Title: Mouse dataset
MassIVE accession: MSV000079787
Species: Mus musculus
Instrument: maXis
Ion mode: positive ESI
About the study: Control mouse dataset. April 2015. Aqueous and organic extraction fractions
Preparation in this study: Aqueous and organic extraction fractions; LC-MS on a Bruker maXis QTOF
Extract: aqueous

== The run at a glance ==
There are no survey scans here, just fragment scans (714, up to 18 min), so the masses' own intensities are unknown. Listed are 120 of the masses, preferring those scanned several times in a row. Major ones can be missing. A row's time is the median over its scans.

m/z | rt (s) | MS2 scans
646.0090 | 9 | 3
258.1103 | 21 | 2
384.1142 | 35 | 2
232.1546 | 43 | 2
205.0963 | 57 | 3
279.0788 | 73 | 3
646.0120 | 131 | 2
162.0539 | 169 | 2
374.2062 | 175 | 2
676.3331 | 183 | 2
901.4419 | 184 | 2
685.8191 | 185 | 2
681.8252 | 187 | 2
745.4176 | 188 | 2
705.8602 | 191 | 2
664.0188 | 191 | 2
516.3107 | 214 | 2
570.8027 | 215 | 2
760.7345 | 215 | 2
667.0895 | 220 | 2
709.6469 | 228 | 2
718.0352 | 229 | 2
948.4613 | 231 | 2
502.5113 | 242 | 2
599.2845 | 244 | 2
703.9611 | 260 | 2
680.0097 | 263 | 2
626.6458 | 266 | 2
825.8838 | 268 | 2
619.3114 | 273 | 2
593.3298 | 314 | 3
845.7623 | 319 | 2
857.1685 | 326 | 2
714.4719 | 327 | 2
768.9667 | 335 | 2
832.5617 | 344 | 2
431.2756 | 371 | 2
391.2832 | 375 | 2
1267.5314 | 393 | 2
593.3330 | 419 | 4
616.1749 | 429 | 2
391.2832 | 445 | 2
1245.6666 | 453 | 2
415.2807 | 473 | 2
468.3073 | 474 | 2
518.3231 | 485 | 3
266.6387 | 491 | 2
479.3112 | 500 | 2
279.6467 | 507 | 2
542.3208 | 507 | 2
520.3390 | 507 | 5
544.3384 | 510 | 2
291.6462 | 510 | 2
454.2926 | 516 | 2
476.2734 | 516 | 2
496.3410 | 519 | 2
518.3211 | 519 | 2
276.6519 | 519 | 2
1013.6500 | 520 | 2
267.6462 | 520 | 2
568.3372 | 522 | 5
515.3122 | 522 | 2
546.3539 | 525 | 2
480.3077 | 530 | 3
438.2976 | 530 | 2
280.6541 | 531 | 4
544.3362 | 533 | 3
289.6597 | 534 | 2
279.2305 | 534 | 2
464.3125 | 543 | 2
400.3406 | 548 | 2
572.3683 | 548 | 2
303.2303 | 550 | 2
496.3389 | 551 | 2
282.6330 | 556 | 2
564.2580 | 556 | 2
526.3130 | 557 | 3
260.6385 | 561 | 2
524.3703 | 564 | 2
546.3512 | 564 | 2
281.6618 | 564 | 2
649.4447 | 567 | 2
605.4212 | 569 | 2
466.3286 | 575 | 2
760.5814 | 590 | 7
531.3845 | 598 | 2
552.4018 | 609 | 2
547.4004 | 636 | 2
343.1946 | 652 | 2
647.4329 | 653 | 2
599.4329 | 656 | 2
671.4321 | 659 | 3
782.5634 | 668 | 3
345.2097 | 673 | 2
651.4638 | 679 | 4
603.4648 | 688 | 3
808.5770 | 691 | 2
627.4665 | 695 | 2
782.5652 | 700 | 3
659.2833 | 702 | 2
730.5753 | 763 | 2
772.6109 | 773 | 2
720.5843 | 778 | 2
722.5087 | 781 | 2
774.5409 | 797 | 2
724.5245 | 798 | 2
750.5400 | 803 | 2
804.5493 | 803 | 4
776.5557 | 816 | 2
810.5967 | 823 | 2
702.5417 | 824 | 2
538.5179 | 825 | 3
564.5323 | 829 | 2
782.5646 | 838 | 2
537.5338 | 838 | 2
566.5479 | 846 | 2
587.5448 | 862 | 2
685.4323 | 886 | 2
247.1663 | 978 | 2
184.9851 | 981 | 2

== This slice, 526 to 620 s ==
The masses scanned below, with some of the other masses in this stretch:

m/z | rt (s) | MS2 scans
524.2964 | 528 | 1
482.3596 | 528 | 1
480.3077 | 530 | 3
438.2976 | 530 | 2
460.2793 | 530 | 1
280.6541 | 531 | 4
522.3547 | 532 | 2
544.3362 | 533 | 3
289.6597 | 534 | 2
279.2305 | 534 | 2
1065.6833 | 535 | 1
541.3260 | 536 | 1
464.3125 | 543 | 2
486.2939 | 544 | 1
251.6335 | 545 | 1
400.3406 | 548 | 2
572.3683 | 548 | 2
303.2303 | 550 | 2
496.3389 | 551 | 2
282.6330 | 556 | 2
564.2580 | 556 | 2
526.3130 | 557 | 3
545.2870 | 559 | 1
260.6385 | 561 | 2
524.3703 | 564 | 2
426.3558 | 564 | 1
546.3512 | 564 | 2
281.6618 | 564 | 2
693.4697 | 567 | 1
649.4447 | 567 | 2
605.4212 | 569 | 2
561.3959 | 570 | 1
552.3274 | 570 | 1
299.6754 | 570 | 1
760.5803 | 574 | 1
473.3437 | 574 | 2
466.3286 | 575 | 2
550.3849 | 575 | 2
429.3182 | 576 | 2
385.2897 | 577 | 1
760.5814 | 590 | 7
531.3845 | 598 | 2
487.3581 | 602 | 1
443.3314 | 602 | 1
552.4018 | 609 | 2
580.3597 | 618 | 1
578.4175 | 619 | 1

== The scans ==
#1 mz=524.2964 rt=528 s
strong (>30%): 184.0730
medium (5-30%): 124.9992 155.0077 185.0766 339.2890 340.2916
[M+H]+ of LPS 18:1, C24H46NO9P. Confidence 0.98.
Peaks: 339.2890 C21H39O3+ loss of C3H8NO6P; 184.0730 C5H15NO4P+; 124.9992 C2H6O4P+

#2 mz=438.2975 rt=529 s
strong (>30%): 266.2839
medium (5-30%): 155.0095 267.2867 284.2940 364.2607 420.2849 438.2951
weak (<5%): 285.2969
Level 3: C21H44NO6P | [M+H]+ | LPE O-16:1 or isomer.
Peaks: 438.2951 C21H45NO6P+ (precursor); 420.2849 C21H43NO5P+ loss of H2O; 364.2607 C18H39NO4P+ loss of C3H6O2; 284.2940 C18H38NO+ loss of C3H7O5P; 266.2839 C18H36N+ loss of C3H9O6P; 155.0095 C3H8O5P+

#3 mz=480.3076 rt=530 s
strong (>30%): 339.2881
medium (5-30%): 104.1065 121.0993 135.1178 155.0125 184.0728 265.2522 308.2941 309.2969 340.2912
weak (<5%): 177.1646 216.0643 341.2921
Ion formula C23H47NO7P+; adduct and structure open. Confidence 1.00.
Peaks: 339.2881 C21H39O3+ loss of C2H8NO4P; 308.2941 C20H38NO+ loss of C3H9O6P; 265.2522 C18H33O+; 184.0728 C5H15NO4P+; 104.1065 C5H14NO+

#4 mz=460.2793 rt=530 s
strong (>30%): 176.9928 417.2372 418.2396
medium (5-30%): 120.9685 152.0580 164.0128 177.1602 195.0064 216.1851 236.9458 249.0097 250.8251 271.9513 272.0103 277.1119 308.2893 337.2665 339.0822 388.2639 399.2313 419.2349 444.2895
Comes out with scan 2, and together they fit one molecule, C21H44NO6P, as [M+H]+ there and [M+Na]+ here. Likely the lipid LPE O-16:1 (C21H44NO6P, [M+Na]+).

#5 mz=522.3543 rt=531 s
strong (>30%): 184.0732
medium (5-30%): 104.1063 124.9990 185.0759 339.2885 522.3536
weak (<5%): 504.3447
[M+H]+ of LPC 18:1, C26H52NO7P (rule-based lipid annotation).
Peaks: 522.3536 C26H53NO7P+ (precursor); 504.3447 C26H51NO6P+ loss of H2O; 339.2885 C21H39O3+ loss of C5H14NO4P; 184.0732 C5H15NO4P+; 124.9990 C2H6O4P+; 104.1063 C5H14NO+

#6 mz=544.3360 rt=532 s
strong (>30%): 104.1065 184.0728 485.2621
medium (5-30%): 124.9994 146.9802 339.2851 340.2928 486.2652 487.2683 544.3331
Elutes with scan 5, and the two masses fit one molecule, C26H52NO7P, as [M+H]+ there and [M+Na]+ here. The ion is then C26H52NNaO7P+.
Peaks: 544.3331 C26H52NNaO7P+ (precursor); 485.2621 C23H43NaO7P+ loss of C3H9N; 339.2851 C19H40NaO3+; 146.9802 C2H5NaO4P+; 104.1065 C5H14NO+

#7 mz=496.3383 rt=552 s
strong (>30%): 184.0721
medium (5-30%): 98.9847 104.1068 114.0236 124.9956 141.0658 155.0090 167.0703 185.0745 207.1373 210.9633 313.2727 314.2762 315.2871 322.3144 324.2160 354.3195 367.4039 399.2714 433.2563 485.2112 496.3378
LPC 16:0, C24H50NO7P, [M+H]+; lysophosphatidylcholine by its class-specific fragments. The spectrum gives chain length, not branching or attachment site.
Peaks: 496.3378 C24H51NO7P+ (precursor); 315.2871 C19H39O3+ loss of C5H12NO4P; 313.2727 C19H37O3+ loss of C5H14NO4P; 207.1373 C13H19O2+; 184.0721 C5H15NO4P+; 167.0703 C9H11O3+; 155.0090 C3H8O5P+; 104.1068 C5H14NO+

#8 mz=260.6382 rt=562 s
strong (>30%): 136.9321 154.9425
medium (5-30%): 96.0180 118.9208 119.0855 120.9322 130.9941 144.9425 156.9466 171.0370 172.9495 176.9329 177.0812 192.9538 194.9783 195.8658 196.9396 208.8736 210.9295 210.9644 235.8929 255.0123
Likely inorganic or metal-containing ion. Confidence 0.65.

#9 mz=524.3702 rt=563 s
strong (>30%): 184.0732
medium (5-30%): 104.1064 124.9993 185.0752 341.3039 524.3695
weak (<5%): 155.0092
Lipid: LPC 18:0 (C26H54NO7P, [M+H]+). Branching and the place of the chain on the backbone are not determined.
Peaks: 524.3695 C26H55NO7P+ (precursor); 341.3039 C21H41O3+ loss of C5H14NO4P; 184.0732 C5H15NO4P+; 155.0092 C3H8O5P+; 124.9993 C2H6O4P+; 104.1064 C5H14NO+

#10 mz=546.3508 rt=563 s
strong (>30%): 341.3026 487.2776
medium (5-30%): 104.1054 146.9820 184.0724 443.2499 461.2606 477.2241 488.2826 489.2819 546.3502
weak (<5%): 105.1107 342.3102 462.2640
Appears at about the same time as scan 9, and the two masses fit one molecule, C26H54NO7P, as [M+H]+ there and [M+Na]+ here. C26H54NO7P, [M+Na]+: LPC 18:0 or an isomer (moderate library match).
Peaks: 546.3502 C26H54NNaO7P+ (precursor); 487.2776 C23H45NaO7P+ loss of C3H9N; 443.2499 C21H41NaO6P+ loss of C5H13NO; 341.3026 C21H41O3+; 146.9820 C2H5NaO4P+

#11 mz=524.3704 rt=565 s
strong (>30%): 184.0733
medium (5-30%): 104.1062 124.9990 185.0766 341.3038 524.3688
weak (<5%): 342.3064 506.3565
LPC 18:0, C26H54NO7P, [M+H]+; lysophosphatidylcholine by its class-specific fragments.
Peaks: 524.3688 C26H55NO7P+ (precursor); 506.3565 C26H53NO6P+ loss of H2O; 341.3038 C21H41O3+ loss of C5H14NO4P; 184.0733 C5H15NO4P+; 124.9990 C2H6O4P+; 104.1062 C5H14NO+

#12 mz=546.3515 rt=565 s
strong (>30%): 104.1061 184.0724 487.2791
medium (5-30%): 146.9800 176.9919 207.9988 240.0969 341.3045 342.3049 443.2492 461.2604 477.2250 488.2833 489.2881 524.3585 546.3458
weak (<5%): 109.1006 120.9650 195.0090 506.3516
Appears at about the same time as scan 9, and together they fit one molecule, C26H54NO7P, as [M+H]+ there and [M+Na]+ here. [M+Na]+ of C26H54NO7P. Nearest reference: LPC 18:0; the fit is partial.
Peaks: 546.3458 C26H54NNaO7P+ (precursor); 487.2791 C23H45NaO7P+ loss of C3H9N; 443.2492 C21H41NaO6P+ loss of C5H13NO; 341.3045 C21H41O3+; 176.9919 C3H7NaO5P+; 146.9800 C2H5NaO4P+; 109.1006 C8H13+; 104.1061 C5H14NO+

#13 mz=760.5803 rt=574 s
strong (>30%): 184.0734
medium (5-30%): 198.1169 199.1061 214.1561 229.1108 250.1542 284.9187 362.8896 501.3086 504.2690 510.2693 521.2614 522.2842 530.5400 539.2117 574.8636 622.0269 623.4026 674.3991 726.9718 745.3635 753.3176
PC 34:1, C42H82NO8P, [M+H]+; phosphatidylcholine by its class-specific fragments.
Peaks: 250.1542 C11H25NO3P+; 184.0734 C5H15NO4P+

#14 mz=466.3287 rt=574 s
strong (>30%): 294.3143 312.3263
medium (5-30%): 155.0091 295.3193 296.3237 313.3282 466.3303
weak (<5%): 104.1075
Likely formula C23H48NO6P ([M+H]+, ion C23H49NO6P+). Confidence 0.94.
Peaks: 466.3303 C23H49NO6P+ (precursor); 312.3263 C20H42NO+ loss of C3H7O5P; 294.3143 C20H40N+ loss of C3H9O6P; 155.0091 C3H8O5P+
Structure candidates for C23H48NO6P [M+H]+, most likely first: 9% CCCCCCCCC=CCCCCCCCCNCCOP(=O)(O)OCC(O)CO (in silico); 91% none of these

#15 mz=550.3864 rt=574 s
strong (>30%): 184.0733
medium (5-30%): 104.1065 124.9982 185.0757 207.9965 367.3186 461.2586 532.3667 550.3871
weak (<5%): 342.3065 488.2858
Lipid: LPC 20:1 (C28H56NO7P, [M+H]+).
Peaks: 550.3871 C28H57NO7P+ (precursor); 367.3186 C23H43O3+ loss of C5H14NO4P; 184.0733 C5H15NO4P+; 104.1065 C5H14NO+

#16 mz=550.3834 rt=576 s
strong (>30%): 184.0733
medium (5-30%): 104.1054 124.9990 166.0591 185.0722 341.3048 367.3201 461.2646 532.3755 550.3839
Lipid: LPC 20:1 (C28H56NO7P, [M+H]+).
Peaks: 550.3839 C28H57NO7P+ (precursor); 532.3755 C28H55NO6P+ loss of H2O; 367.3201 C23H43O3+ loss of C5H14NO4P; 341.3048 C21H41O3+; 184.0733 C5H15NO4P+; 124.9990 C2H6O4P+

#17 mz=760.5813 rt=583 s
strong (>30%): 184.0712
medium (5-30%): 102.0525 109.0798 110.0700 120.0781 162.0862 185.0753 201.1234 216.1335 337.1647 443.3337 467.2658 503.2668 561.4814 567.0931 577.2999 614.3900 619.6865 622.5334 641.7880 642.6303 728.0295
Fragments are those of a phosphatidylcholine. Mass fits PC 34:1, C42H82NO8P, as [M+H]+.

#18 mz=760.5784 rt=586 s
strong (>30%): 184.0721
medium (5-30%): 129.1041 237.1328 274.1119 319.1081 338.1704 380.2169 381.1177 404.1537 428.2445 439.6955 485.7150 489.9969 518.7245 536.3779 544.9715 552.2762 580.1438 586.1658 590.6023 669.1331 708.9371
phosphatidylcholine; PC 34:1; C42H82NO8P; [M+H]+.
Peaks: 380.2169 C17H35NO6P+; 338.1704 C14H29NO6P+; 319.1081 C17H20O4P+; 184.0721 C5H15NO4P+

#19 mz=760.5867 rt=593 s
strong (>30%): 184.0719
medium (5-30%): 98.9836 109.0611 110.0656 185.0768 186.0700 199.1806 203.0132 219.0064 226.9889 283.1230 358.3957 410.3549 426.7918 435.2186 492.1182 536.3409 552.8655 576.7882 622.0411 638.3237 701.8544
PC 34:1, C42H82NO8P, [M+H]+; phosphatidylcholine by its class-specific fragments.
Peaks: 184.0719 C5H15NO4P+; 98.9836 H4O4P+

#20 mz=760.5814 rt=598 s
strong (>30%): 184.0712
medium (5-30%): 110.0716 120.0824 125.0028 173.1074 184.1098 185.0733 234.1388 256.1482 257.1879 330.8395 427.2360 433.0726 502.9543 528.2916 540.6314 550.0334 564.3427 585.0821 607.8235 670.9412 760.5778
phosphatidylcholine; PC 34:1; C42H82NO8P; [M+H]+.
Peaks: 760.5778 C42H83NO8P+ (precursor); 257.1879 C18H25O+; 184.1098 C6H19NO3P+

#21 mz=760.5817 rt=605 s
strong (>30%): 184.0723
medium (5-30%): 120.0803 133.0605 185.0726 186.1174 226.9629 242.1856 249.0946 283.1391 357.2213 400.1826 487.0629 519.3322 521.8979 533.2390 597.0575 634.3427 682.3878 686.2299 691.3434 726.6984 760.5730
Level 3: PC 34:1 | C42H82NO8P | [M+H]+.
Peaks: 760.5730 C42H83NO8P+ (precursor); 357.2213 C26H29O+; 184.0723 C5H15NO4P+; 120.0803 C8H10N+

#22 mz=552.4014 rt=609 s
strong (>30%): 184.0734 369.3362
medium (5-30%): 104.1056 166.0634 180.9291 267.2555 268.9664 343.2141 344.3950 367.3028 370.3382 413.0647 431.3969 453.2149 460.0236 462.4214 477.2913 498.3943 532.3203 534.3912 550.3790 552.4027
Fragments are those of a lysophosphatidylcholine. Mass fits LPC 20:0, C28H58NO7P, as [M+H]+.
Peaks: 552.4027 C28H59NO7P+ (precursor); 534.3912 C28H57NO6P+ loss of H2O; 369.3362 C23H45O3+ loss of C5H14NO4P; 184.0734 C5H15NO4P+; 166.0634 C12H8N+; 104.1056 C5H14NO+

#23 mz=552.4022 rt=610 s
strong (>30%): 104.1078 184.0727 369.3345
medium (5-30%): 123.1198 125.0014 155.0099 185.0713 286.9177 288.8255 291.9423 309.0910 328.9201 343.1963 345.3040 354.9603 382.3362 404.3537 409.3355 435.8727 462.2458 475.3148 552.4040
LPC 20:0, C28H58NO7P, [M+H]+; lysophosphatidylcholine by its class-specific fragments.
Peaks: 552.4040 C28H59NO7P+ (precursor); 475.3148 C25H48O6P+; 369.3345 C23H45O3+ loss of C5H14NO4P; 184.0727 C5H15NO4P+; 155.0099 C3H8O5P+

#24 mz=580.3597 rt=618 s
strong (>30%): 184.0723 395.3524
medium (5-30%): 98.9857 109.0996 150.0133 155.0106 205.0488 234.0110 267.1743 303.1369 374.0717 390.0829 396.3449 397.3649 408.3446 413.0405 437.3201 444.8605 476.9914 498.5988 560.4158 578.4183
Best ion formula, uncertain: C28H55NO9P+.

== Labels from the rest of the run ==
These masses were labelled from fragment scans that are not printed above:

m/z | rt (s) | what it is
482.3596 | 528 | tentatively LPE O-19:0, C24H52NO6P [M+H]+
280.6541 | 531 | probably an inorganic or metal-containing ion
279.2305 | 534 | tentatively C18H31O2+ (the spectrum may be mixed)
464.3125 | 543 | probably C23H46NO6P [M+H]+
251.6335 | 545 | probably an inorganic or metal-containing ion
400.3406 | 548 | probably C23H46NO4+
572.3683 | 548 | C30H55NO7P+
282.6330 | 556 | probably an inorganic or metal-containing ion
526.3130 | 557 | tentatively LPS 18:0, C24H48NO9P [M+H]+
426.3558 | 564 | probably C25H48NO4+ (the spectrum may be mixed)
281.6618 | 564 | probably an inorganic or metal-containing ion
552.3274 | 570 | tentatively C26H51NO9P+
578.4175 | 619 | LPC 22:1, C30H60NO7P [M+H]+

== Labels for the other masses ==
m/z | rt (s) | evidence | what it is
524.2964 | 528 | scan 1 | LPS 18:1, C24H46NO9P [M+H]+
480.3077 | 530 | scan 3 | C23H47NO7P+
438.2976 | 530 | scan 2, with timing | probably [M+H]+ of the molecule that gives 460.2793 (likely LPE O-16:1)
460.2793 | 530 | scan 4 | likely LPE O-16:1, C21H44NO6P [M+Na]+
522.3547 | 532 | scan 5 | LPC 18:1, C26H52NO7P [M+H]+
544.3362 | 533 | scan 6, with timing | probably [M+Na]+ of the molecule that gives 522.3547 (LPC 18:1)
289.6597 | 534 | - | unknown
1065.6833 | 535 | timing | probably [2M+Na]+ of the molecule that gives 522.3547 (LPC 18:1)
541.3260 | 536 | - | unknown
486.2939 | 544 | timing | probably [M+Na]+ of the molecule that gives 464.3125 (C23H46NO6P)
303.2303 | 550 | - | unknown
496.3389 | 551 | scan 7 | LPC 16:0, C24H50NO7P [M+H]+
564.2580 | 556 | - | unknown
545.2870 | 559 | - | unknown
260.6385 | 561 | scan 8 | probably an inorganic or metal-containing ion
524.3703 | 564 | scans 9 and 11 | LPC 18:0, C26H54NO7P [M+H]+
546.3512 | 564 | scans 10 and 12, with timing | probably [M+Na]+ of the molecule that gives 524.3703 (LPC 18:0)
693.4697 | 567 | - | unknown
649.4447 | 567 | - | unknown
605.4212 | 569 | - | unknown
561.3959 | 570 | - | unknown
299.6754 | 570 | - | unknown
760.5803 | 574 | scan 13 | PC 34:1, C42H82NO8P [M+H]+
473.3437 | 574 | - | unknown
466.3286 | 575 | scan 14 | probably C23H48NO6P [M+H]+
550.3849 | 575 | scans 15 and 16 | LPC 20:1, C28H56NO7P [M+H]+
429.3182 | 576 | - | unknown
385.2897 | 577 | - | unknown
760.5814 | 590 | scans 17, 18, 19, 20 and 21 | PC 34:1, C42H82NO8P [M+H]+
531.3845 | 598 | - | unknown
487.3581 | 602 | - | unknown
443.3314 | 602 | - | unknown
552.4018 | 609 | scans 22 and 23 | LPC 20:0, C28H58NO7P [M+H]+
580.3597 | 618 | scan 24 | tentatively C28H55NO9P+

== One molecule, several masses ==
- At 530 s, 2 masses probably come from one molecule, likely LPE O-16:1 (C21H44NO6P): 460.2793 [M+Na]+ and 438.2976 [M+H]+.
- At 532 s, 3 masses probably come from one molecule, LPC 18:1 (C26H52NO7P): 522.3547 [M+H]+, 544.3362 [M+Na]+ and 1065.6833 [2M+Na]+.
- At 543 s, 2 masses probably come from one molecule, C23H46NO6P: 464.3125 [M+H]+ and 486.2939 [M+Na]+.
- At 564 s, 2 masses probably come from one molecule, LPC 18:0 (C26H54NO7P): 524.3703 [M+H]+ and 546.3512 [M+Na]+.